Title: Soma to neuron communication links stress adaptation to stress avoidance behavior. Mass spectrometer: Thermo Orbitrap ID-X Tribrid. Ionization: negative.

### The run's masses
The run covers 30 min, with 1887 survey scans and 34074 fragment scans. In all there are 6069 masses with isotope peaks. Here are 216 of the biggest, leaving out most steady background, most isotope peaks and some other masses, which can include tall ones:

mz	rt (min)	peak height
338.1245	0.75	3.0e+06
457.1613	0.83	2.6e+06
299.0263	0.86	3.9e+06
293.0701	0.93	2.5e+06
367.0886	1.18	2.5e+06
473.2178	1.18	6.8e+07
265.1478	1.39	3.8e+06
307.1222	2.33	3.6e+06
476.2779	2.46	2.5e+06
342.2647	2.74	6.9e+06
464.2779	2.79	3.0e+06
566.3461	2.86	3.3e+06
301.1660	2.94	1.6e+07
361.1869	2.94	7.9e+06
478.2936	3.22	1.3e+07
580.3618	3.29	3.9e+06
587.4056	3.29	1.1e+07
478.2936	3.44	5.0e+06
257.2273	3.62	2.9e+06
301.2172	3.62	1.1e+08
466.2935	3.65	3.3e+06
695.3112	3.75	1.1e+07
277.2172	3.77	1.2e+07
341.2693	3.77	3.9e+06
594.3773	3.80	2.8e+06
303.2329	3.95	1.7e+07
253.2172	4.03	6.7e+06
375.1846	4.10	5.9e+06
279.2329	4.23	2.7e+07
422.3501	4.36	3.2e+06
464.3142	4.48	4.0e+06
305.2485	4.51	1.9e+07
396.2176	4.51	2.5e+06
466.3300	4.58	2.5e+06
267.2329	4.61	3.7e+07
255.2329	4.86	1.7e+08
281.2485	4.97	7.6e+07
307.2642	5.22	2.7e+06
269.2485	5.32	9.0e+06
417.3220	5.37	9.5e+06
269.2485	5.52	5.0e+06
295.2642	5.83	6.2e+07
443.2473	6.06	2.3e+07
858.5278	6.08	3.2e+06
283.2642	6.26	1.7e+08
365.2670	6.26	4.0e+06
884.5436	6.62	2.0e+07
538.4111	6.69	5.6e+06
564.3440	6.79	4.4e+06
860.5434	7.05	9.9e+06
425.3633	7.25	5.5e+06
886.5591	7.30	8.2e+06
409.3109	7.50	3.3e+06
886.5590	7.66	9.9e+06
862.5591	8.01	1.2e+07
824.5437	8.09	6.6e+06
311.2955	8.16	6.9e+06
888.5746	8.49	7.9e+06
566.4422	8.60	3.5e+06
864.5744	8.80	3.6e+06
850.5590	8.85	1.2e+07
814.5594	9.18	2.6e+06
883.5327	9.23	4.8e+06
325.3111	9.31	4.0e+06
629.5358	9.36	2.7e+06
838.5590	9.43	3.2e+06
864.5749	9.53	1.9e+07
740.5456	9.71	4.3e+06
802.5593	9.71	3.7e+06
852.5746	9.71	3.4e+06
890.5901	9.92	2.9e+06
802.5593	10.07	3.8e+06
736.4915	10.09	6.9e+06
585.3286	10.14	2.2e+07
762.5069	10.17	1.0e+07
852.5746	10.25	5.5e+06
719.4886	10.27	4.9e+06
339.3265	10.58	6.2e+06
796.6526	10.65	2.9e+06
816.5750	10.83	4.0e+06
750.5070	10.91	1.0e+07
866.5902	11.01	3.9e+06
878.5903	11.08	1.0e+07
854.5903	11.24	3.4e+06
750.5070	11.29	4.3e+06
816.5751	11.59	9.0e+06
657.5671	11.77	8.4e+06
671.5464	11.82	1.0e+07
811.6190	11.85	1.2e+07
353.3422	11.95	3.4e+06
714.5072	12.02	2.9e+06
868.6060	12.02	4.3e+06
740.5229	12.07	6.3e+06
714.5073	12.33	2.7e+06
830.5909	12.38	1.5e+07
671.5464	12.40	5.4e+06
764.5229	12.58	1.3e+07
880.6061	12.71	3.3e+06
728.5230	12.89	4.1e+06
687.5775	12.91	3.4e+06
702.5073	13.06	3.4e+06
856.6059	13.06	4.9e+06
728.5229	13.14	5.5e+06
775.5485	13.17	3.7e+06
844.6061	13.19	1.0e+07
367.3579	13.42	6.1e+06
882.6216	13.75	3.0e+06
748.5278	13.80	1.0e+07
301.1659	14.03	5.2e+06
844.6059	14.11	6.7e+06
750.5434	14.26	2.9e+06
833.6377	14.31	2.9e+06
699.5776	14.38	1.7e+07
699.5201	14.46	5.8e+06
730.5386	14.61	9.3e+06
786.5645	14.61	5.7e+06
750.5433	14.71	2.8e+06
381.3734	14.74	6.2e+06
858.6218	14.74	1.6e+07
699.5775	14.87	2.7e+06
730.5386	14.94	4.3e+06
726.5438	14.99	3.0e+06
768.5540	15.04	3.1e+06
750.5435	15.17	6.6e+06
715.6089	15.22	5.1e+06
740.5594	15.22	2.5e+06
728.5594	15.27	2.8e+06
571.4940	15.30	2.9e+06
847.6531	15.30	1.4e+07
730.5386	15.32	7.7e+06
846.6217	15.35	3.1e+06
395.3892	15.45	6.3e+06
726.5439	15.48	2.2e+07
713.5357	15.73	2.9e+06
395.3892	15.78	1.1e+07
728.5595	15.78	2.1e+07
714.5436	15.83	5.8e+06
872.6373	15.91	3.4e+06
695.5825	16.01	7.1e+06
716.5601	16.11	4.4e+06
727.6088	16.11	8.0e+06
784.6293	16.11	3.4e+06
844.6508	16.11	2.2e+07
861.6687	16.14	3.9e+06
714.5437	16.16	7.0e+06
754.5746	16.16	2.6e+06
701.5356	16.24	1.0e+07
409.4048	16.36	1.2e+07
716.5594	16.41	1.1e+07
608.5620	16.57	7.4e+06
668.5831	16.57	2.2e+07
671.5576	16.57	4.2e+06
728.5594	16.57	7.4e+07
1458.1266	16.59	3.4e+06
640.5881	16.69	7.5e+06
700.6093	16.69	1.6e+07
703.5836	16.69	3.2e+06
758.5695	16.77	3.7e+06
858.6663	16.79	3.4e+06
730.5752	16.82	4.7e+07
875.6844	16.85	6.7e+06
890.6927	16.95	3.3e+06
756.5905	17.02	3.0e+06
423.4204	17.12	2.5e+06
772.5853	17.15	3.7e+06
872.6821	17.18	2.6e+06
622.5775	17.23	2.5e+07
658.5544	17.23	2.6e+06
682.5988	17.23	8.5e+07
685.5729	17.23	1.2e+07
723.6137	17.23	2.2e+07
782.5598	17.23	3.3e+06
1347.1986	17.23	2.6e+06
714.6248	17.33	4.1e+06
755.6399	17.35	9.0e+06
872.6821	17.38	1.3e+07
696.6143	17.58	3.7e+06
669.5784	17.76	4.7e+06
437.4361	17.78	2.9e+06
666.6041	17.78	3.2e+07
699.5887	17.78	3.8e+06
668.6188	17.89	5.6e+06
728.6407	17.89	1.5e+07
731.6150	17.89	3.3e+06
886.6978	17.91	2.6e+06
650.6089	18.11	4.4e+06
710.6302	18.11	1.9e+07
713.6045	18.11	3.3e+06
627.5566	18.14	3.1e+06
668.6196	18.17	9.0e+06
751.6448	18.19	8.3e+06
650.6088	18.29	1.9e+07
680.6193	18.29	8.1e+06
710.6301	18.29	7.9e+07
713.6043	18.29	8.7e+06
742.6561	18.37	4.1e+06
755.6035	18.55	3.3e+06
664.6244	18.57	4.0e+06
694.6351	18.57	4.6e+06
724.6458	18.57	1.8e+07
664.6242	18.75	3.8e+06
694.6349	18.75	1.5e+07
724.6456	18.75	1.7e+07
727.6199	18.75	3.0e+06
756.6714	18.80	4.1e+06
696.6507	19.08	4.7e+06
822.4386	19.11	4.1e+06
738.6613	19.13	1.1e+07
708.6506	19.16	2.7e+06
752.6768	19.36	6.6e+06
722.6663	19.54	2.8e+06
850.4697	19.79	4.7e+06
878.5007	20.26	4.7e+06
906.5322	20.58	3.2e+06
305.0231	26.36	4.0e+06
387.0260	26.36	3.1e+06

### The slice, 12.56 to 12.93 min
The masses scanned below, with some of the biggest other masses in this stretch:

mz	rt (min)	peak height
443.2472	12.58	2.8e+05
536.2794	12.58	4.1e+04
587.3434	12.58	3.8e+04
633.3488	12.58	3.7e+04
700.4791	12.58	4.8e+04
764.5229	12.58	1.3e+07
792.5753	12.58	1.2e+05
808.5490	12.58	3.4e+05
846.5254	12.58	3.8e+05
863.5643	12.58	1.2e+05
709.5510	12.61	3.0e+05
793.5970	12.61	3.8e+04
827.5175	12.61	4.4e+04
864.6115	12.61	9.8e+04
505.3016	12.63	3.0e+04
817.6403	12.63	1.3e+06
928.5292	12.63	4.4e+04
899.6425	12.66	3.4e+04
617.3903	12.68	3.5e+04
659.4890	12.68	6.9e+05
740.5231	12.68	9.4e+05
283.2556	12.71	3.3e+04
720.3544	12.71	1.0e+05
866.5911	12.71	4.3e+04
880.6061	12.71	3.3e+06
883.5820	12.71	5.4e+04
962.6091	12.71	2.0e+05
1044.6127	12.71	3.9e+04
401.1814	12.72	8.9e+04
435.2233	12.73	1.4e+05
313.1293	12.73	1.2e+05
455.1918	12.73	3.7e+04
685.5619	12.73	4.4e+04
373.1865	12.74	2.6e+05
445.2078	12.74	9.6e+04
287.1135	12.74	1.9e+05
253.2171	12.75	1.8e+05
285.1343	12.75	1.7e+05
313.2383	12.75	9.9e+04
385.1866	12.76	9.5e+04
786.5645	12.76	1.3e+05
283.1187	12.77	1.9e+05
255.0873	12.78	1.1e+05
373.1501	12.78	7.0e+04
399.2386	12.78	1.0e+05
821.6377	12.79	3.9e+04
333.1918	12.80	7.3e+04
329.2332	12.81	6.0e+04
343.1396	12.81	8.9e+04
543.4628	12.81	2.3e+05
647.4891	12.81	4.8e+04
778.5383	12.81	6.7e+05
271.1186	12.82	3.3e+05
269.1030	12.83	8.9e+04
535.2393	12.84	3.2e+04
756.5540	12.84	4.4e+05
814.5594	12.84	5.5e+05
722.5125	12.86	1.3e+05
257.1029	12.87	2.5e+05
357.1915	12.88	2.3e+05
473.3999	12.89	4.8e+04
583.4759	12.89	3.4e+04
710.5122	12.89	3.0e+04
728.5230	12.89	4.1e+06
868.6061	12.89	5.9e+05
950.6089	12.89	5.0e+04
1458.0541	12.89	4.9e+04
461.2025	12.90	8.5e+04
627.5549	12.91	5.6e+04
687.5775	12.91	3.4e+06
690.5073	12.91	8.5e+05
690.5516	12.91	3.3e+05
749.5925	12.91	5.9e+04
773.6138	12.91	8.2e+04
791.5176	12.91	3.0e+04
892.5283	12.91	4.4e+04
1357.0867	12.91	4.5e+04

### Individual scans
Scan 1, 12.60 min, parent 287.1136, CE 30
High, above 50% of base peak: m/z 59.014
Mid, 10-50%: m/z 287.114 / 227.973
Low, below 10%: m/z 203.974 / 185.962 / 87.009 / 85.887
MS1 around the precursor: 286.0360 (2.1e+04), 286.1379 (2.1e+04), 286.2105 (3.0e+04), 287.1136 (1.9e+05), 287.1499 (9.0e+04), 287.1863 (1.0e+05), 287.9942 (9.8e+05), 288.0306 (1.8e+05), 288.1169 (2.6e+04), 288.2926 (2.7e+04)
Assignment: Best ion formula, uncertain: C13H19O7-. The spectrum may be mixed.
Peak formulas, by exact mass:
287.114 C13H19O7- (precursor)
87.009 C3H3O3-
59.014 C2H3O2-

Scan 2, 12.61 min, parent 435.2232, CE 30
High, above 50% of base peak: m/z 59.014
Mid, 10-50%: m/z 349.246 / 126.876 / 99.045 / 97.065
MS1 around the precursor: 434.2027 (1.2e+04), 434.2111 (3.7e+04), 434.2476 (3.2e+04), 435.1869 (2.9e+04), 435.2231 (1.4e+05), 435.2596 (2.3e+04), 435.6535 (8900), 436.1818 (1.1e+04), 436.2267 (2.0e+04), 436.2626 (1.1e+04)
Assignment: Best ion formula, uncertain: C20H35O10-. A better scan would help confirm this.
Peak formulas, by exact mass:
99.045 C5H7O2-
97.065 C6H9O-
59.014 C2H3O2-

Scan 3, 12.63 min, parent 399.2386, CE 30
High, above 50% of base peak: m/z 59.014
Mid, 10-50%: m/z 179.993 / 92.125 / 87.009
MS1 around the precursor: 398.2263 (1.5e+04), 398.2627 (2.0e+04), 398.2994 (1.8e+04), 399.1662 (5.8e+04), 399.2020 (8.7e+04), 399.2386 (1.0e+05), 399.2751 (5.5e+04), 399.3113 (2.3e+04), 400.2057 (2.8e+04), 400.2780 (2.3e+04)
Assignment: Best ion formula, uncertain: C21H35O7-. The spectrum may be mixed.
Peak formulas, by exact mass:
87.009 C3H3O3-
59.014 C2H3O2-

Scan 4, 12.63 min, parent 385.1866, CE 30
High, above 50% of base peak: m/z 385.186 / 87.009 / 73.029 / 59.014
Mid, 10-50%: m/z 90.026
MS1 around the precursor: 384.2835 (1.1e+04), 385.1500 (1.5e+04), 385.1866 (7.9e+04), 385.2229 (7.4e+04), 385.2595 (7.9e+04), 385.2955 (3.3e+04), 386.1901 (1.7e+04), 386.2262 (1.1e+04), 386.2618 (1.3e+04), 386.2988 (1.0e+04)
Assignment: Best ion formula, uncertain: C19H29O8-. A better scan would help confirm this. The spectrum may be mixed.
Peak formulas, by exact mass:
385.186 C19H29O8- (precursor)
87.009 C3H3O3-
73.029 C3H5O2-
59.014 C2H3O2-

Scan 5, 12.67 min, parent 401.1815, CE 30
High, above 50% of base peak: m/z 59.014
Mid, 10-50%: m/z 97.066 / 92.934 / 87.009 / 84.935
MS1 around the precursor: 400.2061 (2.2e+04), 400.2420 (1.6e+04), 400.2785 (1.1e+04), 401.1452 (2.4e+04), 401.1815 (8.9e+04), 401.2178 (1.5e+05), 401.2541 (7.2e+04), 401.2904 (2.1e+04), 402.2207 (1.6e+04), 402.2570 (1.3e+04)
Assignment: Ion formula C19H29O9-; adduct and structure open.
Peak formulas, by exact mass:
97.066 C6H9O-
87.009 C3H3O3-
59.014 C2H3O2-

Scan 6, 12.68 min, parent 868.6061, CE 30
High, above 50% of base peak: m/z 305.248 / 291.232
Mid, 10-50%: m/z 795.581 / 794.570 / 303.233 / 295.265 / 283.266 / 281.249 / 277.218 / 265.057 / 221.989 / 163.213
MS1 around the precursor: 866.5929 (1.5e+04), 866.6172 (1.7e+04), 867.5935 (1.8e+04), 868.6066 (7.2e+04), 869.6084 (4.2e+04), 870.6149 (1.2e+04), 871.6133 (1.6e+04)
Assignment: phosphatidylcholine; PC 38:4; C46H84NO8P; [M+CH3COO]-.
Peak formulas, by exact mass:
794.570 C45H81NO8P- (C3H6O2 lost)
305.248 C20H33O2-
303.233 C20H31O2-
295.265 C19H35O2-
291.232 C19H31O2-
281.249 C18H33O2-
277.218 C18H29O2-

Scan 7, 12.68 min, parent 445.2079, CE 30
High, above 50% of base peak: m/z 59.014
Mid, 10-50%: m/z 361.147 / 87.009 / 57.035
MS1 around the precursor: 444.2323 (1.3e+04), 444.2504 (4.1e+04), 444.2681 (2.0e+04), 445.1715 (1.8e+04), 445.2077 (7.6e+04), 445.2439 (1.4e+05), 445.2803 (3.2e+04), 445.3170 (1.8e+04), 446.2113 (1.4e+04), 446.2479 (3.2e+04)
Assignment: Ion formula C21H33O10-; adduct and structure open. A better scan would help confirm this. The spectrum may be mixed.
Peak formulas, by exact mass:
87.009 C3H3O3-
59.014 C2H3O2-
57.035 C3H5O-

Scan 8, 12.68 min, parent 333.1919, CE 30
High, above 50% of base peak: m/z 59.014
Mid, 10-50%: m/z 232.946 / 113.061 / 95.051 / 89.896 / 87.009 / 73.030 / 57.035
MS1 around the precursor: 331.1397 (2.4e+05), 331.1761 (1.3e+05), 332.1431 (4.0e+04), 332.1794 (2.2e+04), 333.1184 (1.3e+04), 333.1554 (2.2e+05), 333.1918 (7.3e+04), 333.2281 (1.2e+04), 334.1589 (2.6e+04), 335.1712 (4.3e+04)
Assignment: Best ion formula, uncertain: C16H29O7-. Another ion of the same compound would help confirm this. The spectrum may be mixed.
Peak formulas, by exact mass:
113.061 C6H9O2-
95.051 C6H7O-
87.009 C3H3O3-
73.030 C3H5O2-
59.014 C2H3O2-
57.035 C3H5O-

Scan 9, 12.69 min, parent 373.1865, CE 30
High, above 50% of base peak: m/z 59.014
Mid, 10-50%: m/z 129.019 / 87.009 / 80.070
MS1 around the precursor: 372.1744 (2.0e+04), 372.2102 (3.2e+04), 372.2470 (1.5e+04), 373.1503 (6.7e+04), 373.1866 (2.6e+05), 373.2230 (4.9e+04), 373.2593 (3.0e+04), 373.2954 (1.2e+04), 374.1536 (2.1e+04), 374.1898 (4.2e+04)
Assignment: Ion formula C18H29O8-; adduct and structure open.
Peak formulas, by exact mass:
129.019 C5H5O4-
87.009 C3H3O3-
59.014 C2H3O2-

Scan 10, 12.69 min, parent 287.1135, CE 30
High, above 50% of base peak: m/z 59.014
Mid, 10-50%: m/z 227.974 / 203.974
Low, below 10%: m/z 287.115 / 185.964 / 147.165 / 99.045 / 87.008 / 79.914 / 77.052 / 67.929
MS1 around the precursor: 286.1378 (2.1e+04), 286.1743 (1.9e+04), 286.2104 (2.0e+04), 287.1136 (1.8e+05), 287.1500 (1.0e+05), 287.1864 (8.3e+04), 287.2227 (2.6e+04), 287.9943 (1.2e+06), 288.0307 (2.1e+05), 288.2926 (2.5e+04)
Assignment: Best ion formula, uncertain: C13H19O7-. The spectrum may be mixed.
Peak formulas, by exact mass:
287.115 C13H19O7- (precursor)
99.045 C5H7O2- (C8H12O5 lost)
87.008 C3H3O3-
59.014 C2H3O2-

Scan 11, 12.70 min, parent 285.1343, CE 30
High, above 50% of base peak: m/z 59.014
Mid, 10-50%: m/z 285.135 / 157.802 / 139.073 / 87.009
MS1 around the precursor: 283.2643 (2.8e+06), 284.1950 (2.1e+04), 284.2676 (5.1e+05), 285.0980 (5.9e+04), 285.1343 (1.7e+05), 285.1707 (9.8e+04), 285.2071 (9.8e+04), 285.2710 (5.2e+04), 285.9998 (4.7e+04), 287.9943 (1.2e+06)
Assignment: Best ion formula, uncertain: C14H21O6-. The spectrum may be mixed.
Peak formulas, by exact mass:
285.135 C14H21O6- (precursor)
87.009 C3H3O3- (C11H18O3 lost)
59.014 C2H3O2-

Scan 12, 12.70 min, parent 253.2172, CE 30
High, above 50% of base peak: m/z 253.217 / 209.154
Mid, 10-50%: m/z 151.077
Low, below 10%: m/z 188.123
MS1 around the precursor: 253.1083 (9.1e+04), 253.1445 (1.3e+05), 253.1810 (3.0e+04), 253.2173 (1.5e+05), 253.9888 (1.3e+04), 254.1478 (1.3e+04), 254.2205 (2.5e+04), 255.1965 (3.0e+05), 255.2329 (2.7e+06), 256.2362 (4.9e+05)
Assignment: C16H29O2-; most likely C16H30O2 as [M-H]-. No structure assigned. The spectrum may be mixed.
Peak formulas, by exact mass:
253.217 C16H29O2- (precursor)
209.154 C13H21O2- (C3H8 lost)

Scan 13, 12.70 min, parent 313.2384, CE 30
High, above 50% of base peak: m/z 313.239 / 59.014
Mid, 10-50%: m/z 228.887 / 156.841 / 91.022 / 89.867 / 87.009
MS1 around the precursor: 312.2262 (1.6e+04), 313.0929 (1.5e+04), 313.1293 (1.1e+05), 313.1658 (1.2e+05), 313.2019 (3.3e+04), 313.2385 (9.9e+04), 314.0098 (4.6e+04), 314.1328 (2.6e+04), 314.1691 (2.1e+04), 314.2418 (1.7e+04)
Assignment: Best ion formula, uncertain: C18H33O4-. The spectrum may be mixed.
Peak formulas, by exact mass:
313.239 C18H33O4- (precursor)
87.009 C3H3O3-
59.014 C2H3O2-

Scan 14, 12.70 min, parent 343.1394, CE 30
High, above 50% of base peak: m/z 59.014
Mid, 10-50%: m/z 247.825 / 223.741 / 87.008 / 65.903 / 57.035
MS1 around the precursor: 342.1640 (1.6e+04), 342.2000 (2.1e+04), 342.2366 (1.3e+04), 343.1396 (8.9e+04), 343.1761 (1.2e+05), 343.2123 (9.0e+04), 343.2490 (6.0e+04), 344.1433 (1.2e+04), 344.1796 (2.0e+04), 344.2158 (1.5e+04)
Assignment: Best ion formula, uncertain: C16H23O8-. The spectrum may be mixed.
Peak formulas, by exact mass:
87.008 C3H3O3-
59.014 C2H3O2-
57.035 C3H5O-

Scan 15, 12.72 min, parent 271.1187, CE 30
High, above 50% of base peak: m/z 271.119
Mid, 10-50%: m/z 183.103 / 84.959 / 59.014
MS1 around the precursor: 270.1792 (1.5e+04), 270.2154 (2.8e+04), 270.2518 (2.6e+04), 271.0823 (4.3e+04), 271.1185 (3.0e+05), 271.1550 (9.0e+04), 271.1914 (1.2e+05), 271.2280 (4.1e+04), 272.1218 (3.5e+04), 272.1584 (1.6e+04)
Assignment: Best ion formula, uncertain: C13H19O6-. The spectrum may be mixed.
Peak formulas, by exact mass:
271.119 C13H19O6- (precursor)
183.103 C10H15O3- (C3H4O3 lost)
59.014 C2H3O2-

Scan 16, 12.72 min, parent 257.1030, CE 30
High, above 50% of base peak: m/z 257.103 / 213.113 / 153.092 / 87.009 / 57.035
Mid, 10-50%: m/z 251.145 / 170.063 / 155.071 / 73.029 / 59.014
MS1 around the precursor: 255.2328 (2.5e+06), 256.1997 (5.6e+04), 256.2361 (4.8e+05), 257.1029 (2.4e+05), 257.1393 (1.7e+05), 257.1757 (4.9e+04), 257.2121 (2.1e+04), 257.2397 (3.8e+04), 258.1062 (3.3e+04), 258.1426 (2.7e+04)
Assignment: Ion formula C12H17O6-; adduct and structure open.
Peak formulas, by exact mass:
257.103 C12H17O6- (precursor)
213.113 C11H17O4- (CO2 lost)
155.071 C8H11O3- (C4H6O3 lost)
153.092 C9H13O2- (C3H4O4 lost)
87.009 C3H3O3- (C9H14O3 lost)
73.029 C3H5O2- (C9H12O4 lost)
59.014 C2H3O2- (C10H14O4 lost)
57.035 C3H5O-

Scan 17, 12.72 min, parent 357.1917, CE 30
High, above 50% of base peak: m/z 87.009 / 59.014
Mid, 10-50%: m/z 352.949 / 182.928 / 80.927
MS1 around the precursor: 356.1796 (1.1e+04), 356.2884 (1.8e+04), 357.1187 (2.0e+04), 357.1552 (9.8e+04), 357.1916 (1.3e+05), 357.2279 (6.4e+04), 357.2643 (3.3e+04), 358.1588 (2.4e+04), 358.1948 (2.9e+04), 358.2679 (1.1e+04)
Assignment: Best ion formula, uncertain: C18H29O7-. The spectrum may be mixed.
Peak formulas, by exact mass:
87.009 C3H3O3-
59.014 C2H3O2-

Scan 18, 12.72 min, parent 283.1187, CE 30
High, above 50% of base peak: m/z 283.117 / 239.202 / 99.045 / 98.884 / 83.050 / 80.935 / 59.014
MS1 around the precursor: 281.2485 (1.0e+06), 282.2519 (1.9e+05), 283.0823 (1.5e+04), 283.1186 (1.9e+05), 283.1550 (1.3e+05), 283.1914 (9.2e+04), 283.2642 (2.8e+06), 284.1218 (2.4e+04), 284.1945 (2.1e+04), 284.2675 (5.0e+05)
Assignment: Ion formula C14H19O6-; adduct and structure open. A better scan would help confirm this. The spectrum may be mixed.
Peak formulas, by exact mass:
283.117 C14H19O6- (precursor)
99.045 C5H7O2- (C9H12O4 lost)
83.050 C5H7O-
59.014 C2H3O2-

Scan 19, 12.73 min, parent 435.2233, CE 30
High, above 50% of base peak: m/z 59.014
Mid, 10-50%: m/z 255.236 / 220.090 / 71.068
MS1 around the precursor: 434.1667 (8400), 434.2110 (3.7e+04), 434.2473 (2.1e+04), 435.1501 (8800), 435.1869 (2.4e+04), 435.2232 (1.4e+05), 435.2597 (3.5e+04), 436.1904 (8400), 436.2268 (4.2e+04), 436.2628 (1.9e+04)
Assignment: Ion formula C20H35O10-; adduct and structure open. A better scan would help confirm this.
Peak formulas, by exact mass:
220.090 C16H12O-•
59.014 C2H3O2-

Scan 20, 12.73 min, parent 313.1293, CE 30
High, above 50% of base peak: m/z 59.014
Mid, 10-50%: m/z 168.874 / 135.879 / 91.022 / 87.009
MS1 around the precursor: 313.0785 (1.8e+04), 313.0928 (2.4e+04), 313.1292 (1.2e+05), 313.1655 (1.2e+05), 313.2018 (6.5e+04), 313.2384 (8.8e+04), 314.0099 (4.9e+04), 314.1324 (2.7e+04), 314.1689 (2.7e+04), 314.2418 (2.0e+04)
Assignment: Best ion formula, uncertain: C15H21O7-. A better scan would help confirm this. The spectrum may be mixed.
Peak formulas, by exact mass:
87.009 C3H3O3-
59.014 C2H3O2-

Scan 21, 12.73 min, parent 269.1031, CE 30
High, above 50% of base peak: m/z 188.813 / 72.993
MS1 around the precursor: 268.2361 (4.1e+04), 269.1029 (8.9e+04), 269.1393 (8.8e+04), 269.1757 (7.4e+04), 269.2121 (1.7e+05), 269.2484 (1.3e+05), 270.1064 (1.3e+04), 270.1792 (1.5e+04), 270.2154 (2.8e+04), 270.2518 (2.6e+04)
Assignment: Best ion formula, uncertain: C13H17O6-. A better scan would help confirm this. The spectrum may be mixed.
Peak formulas, by exact mass:
72.993 C2HO3- (C11H16O3 lost)

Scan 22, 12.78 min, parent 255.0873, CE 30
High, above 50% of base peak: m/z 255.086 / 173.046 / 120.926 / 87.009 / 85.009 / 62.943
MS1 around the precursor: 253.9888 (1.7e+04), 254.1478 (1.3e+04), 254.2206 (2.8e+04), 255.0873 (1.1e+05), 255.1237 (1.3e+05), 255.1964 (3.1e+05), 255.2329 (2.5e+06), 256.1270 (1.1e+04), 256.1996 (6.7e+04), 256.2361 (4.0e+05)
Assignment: Ion formula C12H15O6-; adduct and structure open. A better scan would help confirm this. The spectrum may be mixed.
Peak formulas, by exact mass:
255.086 C12H15O6- (precursor)
173.046 C7H9O5- (C5H6O lost)
87.009 C3H3O3- (C9H12O3 lost)

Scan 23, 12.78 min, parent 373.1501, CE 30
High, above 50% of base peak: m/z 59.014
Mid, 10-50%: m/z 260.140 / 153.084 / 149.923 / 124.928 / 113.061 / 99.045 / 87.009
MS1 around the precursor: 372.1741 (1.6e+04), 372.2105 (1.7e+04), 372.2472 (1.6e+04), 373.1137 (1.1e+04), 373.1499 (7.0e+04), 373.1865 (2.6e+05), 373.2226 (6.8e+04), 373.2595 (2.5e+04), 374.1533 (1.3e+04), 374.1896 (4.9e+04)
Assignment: Best ion formula, uncertain: C17H25O9-. The spectrum may be mixed.
Peak formulas, by exact mass:
113.061 C6H9O2-
99.045 C5H7O2-
87.009 C3H3O3-
59.014 C2H3O2-

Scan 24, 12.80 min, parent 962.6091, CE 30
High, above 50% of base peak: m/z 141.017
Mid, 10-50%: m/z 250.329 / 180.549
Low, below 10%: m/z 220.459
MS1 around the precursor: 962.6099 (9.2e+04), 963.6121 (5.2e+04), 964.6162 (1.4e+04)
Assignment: Best ion formula, uncertain: C51H90NNaO12P-. Another ion of the same compound would help confirm this.
Peak formulas, by exact mass:
141.017 C4H6NaO4-

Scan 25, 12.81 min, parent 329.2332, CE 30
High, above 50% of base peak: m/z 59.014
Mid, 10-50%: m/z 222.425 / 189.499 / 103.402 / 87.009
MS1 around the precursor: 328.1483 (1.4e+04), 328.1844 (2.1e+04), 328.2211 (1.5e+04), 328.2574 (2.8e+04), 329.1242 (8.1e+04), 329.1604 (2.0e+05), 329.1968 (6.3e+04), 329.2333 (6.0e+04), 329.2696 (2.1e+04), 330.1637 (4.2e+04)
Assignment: Ion formula C18H33O5-; adduct and structure open. The spectrum may be mixed.
Peak formulas, by exact mass:
87.009 C3H3O3-
59.014 C2H3O2-

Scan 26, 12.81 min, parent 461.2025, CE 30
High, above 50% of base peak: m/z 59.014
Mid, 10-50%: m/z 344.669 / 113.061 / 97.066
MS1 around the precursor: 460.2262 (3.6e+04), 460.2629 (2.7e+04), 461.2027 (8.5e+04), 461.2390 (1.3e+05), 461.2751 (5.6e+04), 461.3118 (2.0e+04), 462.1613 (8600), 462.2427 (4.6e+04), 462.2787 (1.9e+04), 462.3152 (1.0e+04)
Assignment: Best ion formula, uncertain: C21H33O11-. The spectrum may be mixed.
Peak formulas, by exact mass:
113.061 C6H9O2-
97.066 C6H9O-
59.014 C2H3O2-

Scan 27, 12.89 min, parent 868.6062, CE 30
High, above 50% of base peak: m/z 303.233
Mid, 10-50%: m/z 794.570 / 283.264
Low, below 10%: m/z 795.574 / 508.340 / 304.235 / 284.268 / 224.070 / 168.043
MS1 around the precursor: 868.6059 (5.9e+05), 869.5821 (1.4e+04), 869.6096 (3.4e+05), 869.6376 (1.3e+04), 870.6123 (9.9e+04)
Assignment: PC 18:0_20:4, C46H84NO8P, [M+CH3COO]-; phosphatidylcholine by its class-specific fragments.
Peak formulas, by exact mass:
794.570 C45H81NO8P- (C3H6O2 lost)
508.340 C25H51NO7P-
303.233 C20H31O2-
283.264 C18H35O2-

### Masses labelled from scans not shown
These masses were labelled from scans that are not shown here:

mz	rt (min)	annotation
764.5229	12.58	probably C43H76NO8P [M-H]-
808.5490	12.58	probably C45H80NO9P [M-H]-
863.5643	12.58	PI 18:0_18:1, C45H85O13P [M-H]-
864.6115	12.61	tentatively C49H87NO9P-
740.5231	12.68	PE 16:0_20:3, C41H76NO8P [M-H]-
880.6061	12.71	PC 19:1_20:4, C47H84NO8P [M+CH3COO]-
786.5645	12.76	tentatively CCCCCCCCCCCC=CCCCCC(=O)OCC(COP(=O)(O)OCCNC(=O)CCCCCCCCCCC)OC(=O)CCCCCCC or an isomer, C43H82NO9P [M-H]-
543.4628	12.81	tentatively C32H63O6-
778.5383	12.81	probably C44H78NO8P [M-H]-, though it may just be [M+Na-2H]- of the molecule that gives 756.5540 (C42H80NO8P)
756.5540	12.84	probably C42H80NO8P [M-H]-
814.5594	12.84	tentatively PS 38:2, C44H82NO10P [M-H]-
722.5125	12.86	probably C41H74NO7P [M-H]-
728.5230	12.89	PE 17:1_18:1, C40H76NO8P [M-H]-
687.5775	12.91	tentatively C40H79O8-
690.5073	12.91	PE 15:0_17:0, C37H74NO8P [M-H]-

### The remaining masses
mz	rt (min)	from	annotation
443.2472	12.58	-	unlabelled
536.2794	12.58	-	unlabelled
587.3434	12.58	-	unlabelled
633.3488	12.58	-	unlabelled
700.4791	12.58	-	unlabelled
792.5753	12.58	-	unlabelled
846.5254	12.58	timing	probably [M-H+CH3COONa]- of the molecule that gives 764.5229 (C43H76NO8P)
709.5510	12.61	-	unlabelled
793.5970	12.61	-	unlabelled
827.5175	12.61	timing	probably [M+NO3]- of the molecule that gives 764.5229 (C43H76NO8P)
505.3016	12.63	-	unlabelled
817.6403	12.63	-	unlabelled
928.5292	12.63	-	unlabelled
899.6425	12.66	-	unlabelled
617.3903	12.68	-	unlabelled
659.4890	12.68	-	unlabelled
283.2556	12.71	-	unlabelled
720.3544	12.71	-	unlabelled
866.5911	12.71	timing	probably [M+HCOO]- of the molecule that gives 880.6061 (PC 19:1_20:4)
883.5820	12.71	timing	probably [M+NO3]- of the molecule that gives 880.6061 (PC 19:1_20:4)
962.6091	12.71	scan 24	tentatively C51H90NNaO12P-
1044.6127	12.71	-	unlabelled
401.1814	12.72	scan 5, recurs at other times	C19H29O9- (perhaps background, or a peak's tail)
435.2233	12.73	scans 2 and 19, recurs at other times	tentatively C20H35O10- (perhaps background, or a peak's tail)
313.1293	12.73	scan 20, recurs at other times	tentatively C15H21O7- (the spectrum may be mixed) (perhaps background, or a peak's tail)
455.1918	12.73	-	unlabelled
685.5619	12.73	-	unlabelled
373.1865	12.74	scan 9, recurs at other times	C18H29O8- (perhaps background, or a peak's tail)
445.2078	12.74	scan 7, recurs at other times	probably C21H33O10- (the spectrum may be mixed) (perhaps background, or a peak's tail)
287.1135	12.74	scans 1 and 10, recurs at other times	tentatively C13H19O7- (the spectrum may be mixed) (perhaps background, or a peak's tail)
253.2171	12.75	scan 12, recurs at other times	probably C16H30O2 [M-H]- (the spectrum may be mixed) (perhaps background, or a peak's tail)
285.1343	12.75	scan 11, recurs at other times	tentatively C14H21O6- (the spectrum may be mixed) (perhaps background, or a peak's tail)
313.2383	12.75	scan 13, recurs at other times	tentatively C18H33O4- (the spectrum may be mixed) (perhaps background, or a peak's tail)
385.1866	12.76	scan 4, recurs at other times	tentatively C19H29O8- (the spectrum may be mixed) (perhaps background, or a peak's tail)
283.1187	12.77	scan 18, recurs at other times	probably C14H19O6- (the spectrum may be mixed) (perhaps background, or a peak's tail)
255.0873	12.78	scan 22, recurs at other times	probably C12H15O6- (the spectrum may be mixed) (perhaps background, or a peak's tail)
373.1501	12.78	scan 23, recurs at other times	tentatively C17H25O9- (the spectrum may be mixed) (perhaps background, or a peak's tail)
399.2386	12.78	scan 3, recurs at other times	tentatively C21H35O7- (the spectrum may be mixed) (perhaps background, or a peak's tail)
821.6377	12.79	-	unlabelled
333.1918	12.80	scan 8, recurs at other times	tentatively C16H29O7- (the spectrum may be mixed) (perhaps background, or a peak's tail)
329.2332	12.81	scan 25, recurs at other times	C18H33O5- (the spectrum may be mixed) (perhaps background, or a peak's tail)
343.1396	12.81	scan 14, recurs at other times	tentatively C16H23O8- (the spectrum may be mixed) (perhaps background, or a peak's tail)
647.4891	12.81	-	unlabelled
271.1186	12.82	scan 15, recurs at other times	tentatively C13H19O6- (the spectrum may be mixed) (perhaps background, or a peak's tail)
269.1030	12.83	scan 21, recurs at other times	tentatively C13H17O6- (the spectrum may be mixed) (perhaps background, or a peak's tail)
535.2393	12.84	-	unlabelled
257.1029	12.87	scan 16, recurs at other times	C12H17O6- (perhaps background, or a peak's tail)
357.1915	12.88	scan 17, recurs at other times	tentatively C18H29O7- (the spectrum may be mixed) (perhaps background, or a peak's tail)
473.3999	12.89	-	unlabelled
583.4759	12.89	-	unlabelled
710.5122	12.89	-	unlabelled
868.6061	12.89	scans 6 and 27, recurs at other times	PC 38:4, C46H84NO8P [M+CH3COO]- (perhaps background, or a peak's tail)
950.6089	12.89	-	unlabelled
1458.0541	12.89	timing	probably [2M-H]- of the molecule that gives 728.5230 (PE 17:1_18:1)
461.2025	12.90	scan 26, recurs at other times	tentatively C21H33O11- (the spectrum may be mixed) (perhaps background, or a peak's tail)
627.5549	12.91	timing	probably [M-H]- of the molecule that gives 687.5775 (tentatively C38H76O6)
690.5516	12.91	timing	probably [M+NO3]- of the molecule that gives 687.5775 (tentatively C38H76O6)
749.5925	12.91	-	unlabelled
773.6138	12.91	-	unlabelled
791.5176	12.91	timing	probably [M+NO3]- of the molecule that gives 728.5230 (PE 17:1_18:1)
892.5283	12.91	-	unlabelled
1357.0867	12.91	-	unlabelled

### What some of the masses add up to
- At 12.58 min, 3 masses probably come from one molecule, C43H76NO8P: 764.5229 [M-H]-, 827.5175 [M+NO3]- and 846.5254 [M-H+CH3COONa]-.
- At 12.71 min, 3 masses probably come from one molecule, PC 19:1_20:4 (C47H84NO8P): 880.6061 [M+CH3COO]-, 866.5911 [M+HCOO]- and 883.5820 [M+NO3]-.
- At 12.89 min, 3 masses probably come from one molecule, PE 17:1_18:1 (C40H76NO8P): 728.5230 [M-H]-, 791.5176 [M+NO3]- and 1458.0541 [2M-H]-.
- At 12.91 min, 3 masses probably come from one molecule, C38H76O6: 687.5775 [M+CH3COO]-, 627.5549 [M-H]- and 690.5516 [M+NO3]-.